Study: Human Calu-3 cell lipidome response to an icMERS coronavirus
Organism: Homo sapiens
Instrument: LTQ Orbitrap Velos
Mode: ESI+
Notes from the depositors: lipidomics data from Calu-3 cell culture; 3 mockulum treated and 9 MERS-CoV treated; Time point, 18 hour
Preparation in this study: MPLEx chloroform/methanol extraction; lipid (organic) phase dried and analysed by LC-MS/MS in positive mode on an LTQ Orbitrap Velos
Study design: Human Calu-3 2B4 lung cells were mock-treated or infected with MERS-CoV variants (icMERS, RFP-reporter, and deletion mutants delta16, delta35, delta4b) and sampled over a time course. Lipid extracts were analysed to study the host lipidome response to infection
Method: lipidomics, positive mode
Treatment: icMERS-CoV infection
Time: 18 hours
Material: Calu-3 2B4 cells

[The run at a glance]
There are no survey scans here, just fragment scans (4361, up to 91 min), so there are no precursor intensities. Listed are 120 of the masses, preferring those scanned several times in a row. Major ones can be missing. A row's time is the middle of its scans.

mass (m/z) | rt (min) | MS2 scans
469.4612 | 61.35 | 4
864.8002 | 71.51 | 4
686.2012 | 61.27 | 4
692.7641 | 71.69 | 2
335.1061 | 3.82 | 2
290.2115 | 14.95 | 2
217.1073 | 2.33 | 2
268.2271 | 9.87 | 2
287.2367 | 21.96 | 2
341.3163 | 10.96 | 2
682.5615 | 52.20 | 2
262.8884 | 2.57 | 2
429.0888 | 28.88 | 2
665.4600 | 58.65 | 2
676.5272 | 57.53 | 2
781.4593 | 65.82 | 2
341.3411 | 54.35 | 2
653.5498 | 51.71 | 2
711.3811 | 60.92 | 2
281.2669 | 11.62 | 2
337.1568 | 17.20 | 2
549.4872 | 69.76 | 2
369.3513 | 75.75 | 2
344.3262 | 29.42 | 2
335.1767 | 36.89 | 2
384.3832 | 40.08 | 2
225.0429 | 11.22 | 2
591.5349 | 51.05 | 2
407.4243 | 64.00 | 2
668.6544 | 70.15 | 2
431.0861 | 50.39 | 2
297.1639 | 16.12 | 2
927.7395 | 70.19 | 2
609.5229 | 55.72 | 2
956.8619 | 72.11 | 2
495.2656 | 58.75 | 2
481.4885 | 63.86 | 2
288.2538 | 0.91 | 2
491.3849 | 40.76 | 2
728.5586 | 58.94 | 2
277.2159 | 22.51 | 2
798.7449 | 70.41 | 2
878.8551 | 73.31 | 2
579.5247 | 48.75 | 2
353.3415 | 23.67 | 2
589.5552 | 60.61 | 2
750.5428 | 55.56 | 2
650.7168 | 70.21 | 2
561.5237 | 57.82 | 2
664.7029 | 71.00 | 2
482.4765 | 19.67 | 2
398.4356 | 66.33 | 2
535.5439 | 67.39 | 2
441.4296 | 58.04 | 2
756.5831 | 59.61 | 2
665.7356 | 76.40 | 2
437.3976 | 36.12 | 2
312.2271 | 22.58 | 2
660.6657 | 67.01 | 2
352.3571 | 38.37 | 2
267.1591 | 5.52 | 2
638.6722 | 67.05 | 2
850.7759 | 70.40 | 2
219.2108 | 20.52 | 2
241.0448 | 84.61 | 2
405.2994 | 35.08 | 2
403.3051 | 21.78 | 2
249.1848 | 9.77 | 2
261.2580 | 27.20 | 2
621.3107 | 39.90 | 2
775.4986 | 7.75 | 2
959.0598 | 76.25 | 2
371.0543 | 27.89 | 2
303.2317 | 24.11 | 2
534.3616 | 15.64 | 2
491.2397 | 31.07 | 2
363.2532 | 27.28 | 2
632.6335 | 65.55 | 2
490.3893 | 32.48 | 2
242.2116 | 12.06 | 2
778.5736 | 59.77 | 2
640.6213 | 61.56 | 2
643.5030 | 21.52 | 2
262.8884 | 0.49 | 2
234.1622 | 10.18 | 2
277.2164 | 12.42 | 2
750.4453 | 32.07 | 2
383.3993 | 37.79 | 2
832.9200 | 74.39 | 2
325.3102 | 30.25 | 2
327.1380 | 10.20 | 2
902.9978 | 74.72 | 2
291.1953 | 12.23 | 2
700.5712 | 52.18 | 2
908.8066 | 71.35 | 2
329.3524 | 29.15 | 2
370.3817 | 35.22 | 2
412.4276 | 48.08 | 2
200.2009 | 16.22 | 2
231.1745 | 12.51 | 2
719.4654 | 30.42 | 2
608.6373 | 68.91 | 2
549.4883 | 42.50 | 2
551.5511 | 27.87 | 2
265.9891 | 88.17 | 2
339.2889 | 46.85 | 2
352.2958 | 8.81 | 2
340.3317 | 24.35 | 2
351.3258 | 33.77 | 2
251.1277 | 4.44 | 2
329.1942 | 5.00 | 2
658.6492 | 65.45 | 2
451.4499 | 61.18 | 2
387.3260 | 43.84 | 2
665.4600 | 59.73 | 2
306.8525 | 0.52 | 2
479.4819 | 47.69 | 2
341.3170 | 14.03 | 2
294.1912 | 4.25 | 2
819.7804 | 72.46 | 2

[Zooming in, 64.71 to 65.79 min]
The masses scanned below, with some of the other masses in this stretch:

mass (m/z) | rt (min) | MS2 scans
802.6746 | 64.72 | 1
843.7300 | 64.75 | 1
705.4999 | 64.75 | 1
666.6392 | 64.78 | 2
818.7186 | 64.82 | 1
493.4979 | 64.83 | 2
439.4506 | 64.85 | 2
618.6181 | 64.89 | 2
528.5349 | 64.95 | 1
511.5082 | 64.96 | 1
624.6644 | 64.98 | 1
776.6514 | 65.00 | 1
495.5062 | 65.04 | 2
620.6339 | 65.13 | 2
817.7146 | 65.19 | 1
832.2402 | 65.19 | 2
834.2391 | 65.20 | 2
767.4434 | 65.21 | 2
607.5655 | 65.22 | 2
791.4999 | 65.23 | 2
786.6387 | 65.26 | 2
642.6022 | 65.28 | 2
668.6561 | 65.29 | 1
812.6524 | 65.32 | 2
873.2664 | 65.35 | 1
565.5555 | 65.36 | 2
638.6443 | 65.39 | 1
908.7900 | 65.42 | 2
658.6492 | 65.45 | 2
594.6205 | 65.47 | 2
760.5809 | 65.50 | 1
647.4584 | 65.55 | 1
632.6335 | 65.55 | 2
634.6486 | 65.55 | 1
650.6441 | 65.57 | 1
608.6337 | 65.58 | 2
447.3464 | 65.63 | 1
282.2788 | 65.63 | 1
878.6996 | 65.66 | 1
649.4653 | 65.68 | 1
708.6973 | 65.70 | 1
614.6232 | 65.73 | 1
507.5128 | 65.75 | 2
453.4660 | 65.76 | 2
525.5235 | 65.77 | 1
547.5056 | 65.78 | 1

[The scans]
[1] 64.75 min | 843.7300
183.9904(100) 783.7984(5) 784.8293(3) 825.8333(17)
Best ion formula, uncertain: C49H100N2O6P+. This scan alone may not settle the call.

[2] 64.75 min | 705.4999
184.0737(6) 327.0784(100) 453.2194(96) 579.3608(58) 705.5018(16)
Best ion formula, uncertain: C45H70O4P+. Estimated probability 0.67.
Assigned peaks:
- 705.5018: C45H70O4P+ (precursor)
- 579.3608: C36H52O4P+ (loss of C9H18)
- 453.2194: C27H34O4P+
- 327.0784: C18H16O4P+
Structure candidates for C45H69O4P [M+H]+, most likely first:
- tris(2-nonylphenyl) phosphate, CCCCCCCCCc1ccccc1OP(=O)(Oc1ccccc1CCCCCCCCC)Oc1ccccc1CCCCCCCCC, p=9%
- tris[2-(7-methyloctyl)phenyl] phosphate, CC(C)CCCCCCc1ccccc1OP(=O)(Oc1ccccc1CCCCCCC(C)C)Oc1ccccc1CCCCCCC(C)C, p=7%
- tris(4-nonylphenyl) phosphate, CCCCCCCCCc1ccc(OP(=O)(Oc2ccc(CCCCCCCCC)cc2)Oc2ccc(CCCCCCCCC)cc2)cc1, p=7%
- CCCCCCC(C)(C)c1ccc(OP(=O)(Oc2ccc(C(C)(C)CCCCCC)cc2)Oc2ccc(C(C)(C)CCCCCC)cc2)cc1 (in silico), p=4%
- other, p=73%

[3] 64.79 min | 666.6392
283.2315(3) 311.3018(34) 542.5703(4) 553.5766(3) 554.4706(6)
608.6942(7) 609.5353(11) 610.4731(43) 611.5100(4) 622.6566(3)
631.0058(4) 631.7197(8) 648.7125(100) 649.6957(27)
Best ion formula, uncertain: C42H84NO4+. Much of the strong signal is not assigned to this ion.

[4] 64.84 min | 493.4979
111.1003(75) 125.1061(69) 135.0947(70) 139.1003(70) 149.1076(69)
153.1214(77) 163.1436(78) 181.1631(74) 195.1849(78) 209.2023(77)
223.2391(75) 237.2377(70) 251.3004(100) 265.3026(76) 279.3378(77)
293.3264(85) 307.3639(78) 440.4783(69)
Best ion formula, uncertain: C33H65O2+. This scan alone may not settle the call. Much of the strong signal is not assigned to this ion.

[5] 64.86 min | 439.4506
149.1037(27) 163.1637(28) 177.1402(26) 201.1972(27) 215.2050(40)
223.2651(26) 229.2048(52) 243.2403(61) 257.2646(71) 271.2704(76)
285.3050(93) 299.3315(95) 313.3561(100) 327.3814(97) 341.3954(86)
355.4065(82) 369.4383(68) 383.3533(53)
Ion formula C29H59O2+; adduct and structure open. This scan alone may not settle the call. Much of the strong signal is not assigned to this ion.

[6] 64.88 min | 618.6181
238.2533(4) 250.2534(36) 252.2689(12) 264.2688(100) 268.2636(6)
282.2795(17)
Level 3: Cer 41:1;O2 | C41H81NO3 | [M+H-H2O]+. Sum composition; the individual chains are not resolved.
Assigned peaks:
- 282.2795: C18H36NO+
- 268.2636: C17H34NO+
- 264.2688: C18H34N+
- 252.2689: C17H34N+
- 250.2534: C17H32N+
- 238.2533: C16H32N+

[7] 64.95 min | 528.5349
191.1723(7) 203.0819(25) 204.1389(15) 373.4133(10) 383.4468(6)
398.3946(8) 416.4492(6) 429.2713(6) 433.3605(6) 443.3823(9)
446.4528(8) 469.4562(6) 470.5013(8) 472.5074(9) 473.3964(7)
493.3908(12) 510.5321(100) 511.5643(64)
Best ion formula, uncertain: C33H70NO3+. This scan alone may not settle the call.

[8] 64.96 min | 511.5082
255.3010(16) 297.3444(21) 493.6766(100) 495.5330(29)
Ion formula C33H67O3+; adduct and structure open. This scan alone may not settle the call.

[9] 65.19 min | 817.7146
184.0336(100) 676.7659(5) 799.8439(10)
Best ion formula, uncertain: C47H98N2O6P+. This scan alone may not settle the call. Much of the strong signal is not assigned to this ion.

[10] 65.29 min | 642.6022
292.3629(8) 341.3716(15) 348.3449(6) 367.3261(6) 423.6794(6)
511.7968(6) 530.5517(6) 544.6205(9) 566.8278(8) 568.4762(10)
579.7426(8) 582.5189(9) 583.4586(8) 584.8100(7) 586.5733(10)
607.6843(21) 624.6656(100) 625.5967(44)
Best ion formula, uncertain: C39H80NO5+. This scan alone may not settle the call.

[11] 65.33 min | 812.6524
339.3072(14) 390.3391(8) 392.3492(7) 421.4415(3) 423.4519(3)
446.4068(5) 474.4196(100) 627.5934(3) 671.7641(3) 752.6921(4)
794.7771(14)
Ion formula C47H91NO7P+; adduct and structure open. Estimated probability 0.97. Class: Glycerophospholipids. This scan alone may not settle the call.

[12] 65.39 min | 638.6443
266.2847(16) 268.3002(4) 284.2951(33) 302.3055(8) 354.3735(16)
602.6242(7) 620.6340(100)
Probably Cer 41:0;O2, C41H83NO3, as [M+H]+. Estimated probability 0.82.
Assigned peaks:
- 620.6340: C41H82NO2+ (loss of H2O)
- 602.6242: C41H80NO+ (loss of 2 H2O)
- 354.3735: C23H48NO+
- 302.3055: C18H40NO2+
- 284.2951: C18H38NO+
- 266.2847: C18H36N+

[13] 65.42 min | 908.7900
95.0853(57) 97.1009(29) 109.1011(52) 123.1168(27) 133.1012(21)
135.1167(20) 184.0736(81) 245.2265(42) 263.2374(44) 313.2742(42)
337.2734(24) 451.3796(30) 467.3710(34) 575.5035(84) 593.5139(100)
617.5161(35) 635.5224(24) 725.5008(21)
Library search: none. No formula scored well. Small ions: 135.1167 C10H15+, 133.1012 C10H13+, 123.1168 C9H15+, 109.1011 C8H13+, 97.1009 C7H13+, 95.0853 C7H11+.

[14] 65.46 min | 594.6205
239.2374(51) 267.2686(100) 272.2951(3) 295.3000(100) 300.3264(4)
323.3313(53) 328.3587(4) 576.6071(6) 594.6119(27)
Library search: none. Formula candidates: C39H80NO2+, score 0.85. The first would be C39H79NO2 as [M+H]+. Assuming C39H80NO2+: peaks explained: 576.6071 C39H78NO+, 328.3587 C21H46NO+, 323.3313 C22H43O+, 300.3264 C19H42NO+, 295.3000 C20H39O+, 267.2686 C18H35O+, 239.2374 C16H31O+.

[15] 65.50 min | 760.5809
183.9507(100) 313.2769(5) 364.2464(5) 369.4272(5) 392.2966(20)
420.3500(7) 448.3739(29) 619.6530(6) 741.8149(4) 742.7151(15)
Best ion formula, uncertain: C42H83NO8P+. This scan alone may not settle the call. Much of the strong signal is not assigned to this ion.

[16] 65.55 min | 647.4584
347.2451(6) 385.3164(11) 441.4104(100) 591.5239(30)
Ion formula C42H64O3P+; adduct and structure open. This scan alone may not settle the call.

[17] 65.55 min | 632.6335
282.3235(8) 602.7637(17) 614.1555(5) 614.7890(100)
Likely inorganic or metal-containing ion. Estimated probability 0.80.

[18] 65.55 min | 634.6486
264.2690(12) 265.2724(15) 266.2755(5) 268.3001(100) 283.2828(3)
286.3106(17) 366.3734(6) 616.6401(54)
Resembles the [M+H-H2O]+ spectrum of Cer 42:2;O2 (m/z 630.6184); the precursor differs by +H4. Ion formula C42H84NO2+. Reads as four more hydrogens. Treat the relationship as a lead only.
Assigned peaks:
- 616.6401: C42H82NO+ (loss of H2O)
- 286.3106: C18H40NO+
- 268.3001: C18H38N+
- 264.2690: C18H34N+

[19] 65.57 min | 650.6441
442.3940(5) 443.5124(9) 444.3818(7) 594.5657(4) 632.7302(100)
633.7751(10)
Ion formula C42H84NO3+; adduct and structure open. This scan alone may not settle the call.

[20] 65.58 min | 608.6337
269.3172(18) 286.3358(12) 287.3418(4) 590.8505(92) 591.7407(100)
Best ion formula, uncertain: C40H82NO2+. Much of the strong signal is not assigned to this ion.

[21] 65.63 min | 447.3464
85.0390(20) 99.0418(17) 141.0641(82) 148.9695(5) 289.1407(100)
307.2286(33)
Best ion formula, uncertain: C28H47O4+. This scan alone may not settle the call. Much of the strong signal is not assigned to this ion.

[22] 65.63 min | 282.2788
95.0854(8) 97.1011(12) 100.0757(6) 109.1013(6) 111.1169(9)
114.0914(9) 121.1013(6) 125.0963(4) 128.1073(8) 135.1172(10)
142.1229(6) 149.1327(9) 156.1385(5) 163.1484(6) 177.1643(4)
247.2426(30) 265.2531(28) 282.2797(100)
Tentatively the lipid FA 18:1 amide (C18H35NO, [M+H]+). Estimated probability 0.61.
Assigned peaks:
- 282.2797: C18H36NO+ (precursor)
- 265.2531: C18H33O+ (loss of NH3)
- 247.2426: C18H31+ (loss of H2O + NH3)
- 156.1385: C9H18NO+ (loss of C9H18)
- 149.1327: C11H17+
- 142.1229: C8H16NO+ (loss of C10H20)
- 135.1172: C10H15+
- 128.1073: C7H14NO+ (loss of C11H22)
- 125.0963: C8H13O+ (loss of C10H23N)
- 121.1013: C9H13+
- 114.0914: C6H12NO+ (loss of C12H24)
- 111.1169: C8H15+ (loss of C10H21NO)
- 109.1013: C8H13+ (loss of C10H23NO)
- 100.0757: C5H10NO+ (loss of C13H26)
- 97.1011: C7H13+ (loss of C11H23NO)
- 95.0854: C7H11+ (loss of C11H25NO)

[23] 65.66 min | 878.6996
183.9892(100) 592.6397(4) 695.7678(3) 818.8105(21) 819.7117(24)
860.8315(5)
Best ion formula, uncertain: C52H97NO7P+. This scan alone may not settle the call.

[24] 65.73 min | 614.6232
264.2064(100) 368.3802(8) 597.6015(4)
Best ion formula, uncertain: C42H80NO+. Another ion of the same compound would help confirm this. Much of the strong signal is not assigned to this ion.

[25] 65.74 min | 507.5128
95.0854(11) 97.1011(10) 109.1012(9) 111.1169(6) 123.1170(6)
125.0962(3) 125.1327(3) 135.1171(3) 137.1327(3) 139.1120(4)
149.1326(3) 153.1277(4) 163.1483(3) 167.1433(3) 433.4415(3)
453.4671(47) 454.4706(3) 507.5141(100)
Best ion formula, uncertain: C34H67O2+. Estimated probability 0.52.
Assigned peaks:
- 507.5141: C34H67O2+ (precursor)
- 453.4671: C30H61O2+ (loss of C4H6)
- 433.4415: C30H57O+ (loss of C4H10O)
- 167.1433: C11H19O+
- 163.1483: C12H19+
- 153.1277: C10H17O+
- 149.1326: C11H17+
- 139.1120: C9H15O+
- 137.1327: C10H17+
- 135.1171: C10H15+
- 125.1327: C9H17+
- 125.0962: C8H13O+
- 123.1170: C9H15+
- 111.1169: C8H15+
- 109.1012: C8H13+
- 97.1011: C7H13+
- 95.0854: C7H11+

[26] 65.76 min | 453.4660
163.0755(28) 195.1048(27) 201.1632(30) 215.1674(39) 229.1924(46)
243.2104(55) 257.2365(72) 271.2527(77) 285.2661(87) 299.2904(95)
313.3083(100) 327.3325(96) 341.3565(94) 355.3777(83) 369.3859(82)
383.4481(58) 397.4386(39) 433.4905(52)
Best ion formula, uncertain: C30H61O2+. Much of the strong signal is not assigned to this ion.

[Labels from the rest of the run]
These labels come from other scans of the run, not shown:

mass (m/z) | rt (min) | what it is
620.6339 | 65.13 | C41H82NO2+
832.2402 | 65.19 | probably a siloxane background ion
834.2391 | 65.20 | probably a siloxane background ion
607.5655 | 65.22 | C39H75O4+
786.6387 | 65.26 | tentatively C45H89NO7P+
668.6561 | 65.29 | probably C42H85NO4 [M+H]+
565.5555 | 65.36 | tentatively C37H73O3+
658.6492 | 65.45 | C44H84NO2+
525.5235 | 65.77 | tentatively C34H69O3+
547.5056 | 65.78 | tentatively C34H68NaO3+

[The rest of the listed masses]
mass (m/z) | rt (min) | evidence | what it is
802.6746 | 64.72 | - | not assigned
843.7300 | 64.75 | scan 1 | tentatively C49H100N2O6P+
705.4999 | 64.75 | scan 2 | tentatively C45H70O4P+
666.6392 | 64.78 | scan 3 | tentatively C42H84NO4+ (the spectrum may be mixed)
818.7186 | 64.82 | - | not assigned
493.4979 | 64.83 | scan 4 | tentatively C33H65O2+ (the spectrum may be mixed)
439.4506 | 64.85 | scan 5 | probably C29H59O2+ (the spectrum may be mixed)
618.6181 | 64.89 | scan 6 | Cer 41:1;O2, C41H81NO3 [M+H-H2O]+
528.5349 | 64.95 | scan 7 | tentatively C33H70NO3+
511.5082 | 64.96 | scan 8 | probably C33H67O3+
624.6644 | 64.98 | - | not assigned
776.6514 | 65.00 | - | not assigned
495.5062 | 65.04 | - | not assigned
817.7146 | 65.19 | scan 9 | tentatively C47H98N2O6P+ (the spectrum may be mixed)
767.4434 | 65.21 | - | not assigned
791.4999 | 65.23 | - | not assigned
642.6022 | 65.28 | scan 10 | tentatively C39H80NO5+
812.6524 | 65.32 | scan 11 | probably C47H91NO7P+
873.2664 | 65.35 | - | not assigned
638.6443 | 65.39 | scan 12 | likely Cer 41:0;O2, C41H83NO3 [M+H]+
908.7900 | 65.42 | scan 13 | not assigned
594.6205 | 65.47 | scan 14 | not assigned
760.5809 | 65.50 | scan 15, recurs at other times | tentatively C42H83NO8P+ (the spectrum may be mixed) (perhaps background, or a peak's tail)
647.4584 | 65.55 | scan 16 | probably C42H64O3P+
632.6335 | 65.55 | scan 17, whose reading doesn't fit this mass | not assigned
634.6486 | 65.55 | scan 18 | C42H84NO2+
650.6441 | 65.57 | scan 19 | probably C42H84NO3+
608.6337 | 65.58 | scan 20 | tentatively C40H82NO2+ (the spectrum may be mixed)
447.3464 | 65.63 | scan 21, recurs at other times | tentatively C28H47O4+ (the spectrum may be mixed) (perhaps background, or a peak's tail)
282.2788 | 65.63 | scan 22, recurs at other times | tentatively FA 18:1 amide, C18H35NO [M+H]+, usually a lab contaminant (perhaps background, or a peak's tail)
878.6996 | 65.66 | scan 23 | tentatively C52H97NO7P+
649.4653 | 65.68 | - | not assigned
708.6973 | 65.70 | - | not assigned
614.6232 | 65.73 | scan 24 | tentatively C42H80NO+ (the spectrum may be mixed)
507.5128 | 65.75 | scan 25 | tentatively C34H67O2+
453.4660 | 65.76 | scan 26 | tentatively C30H61O2+ (the spectrum may be mixed)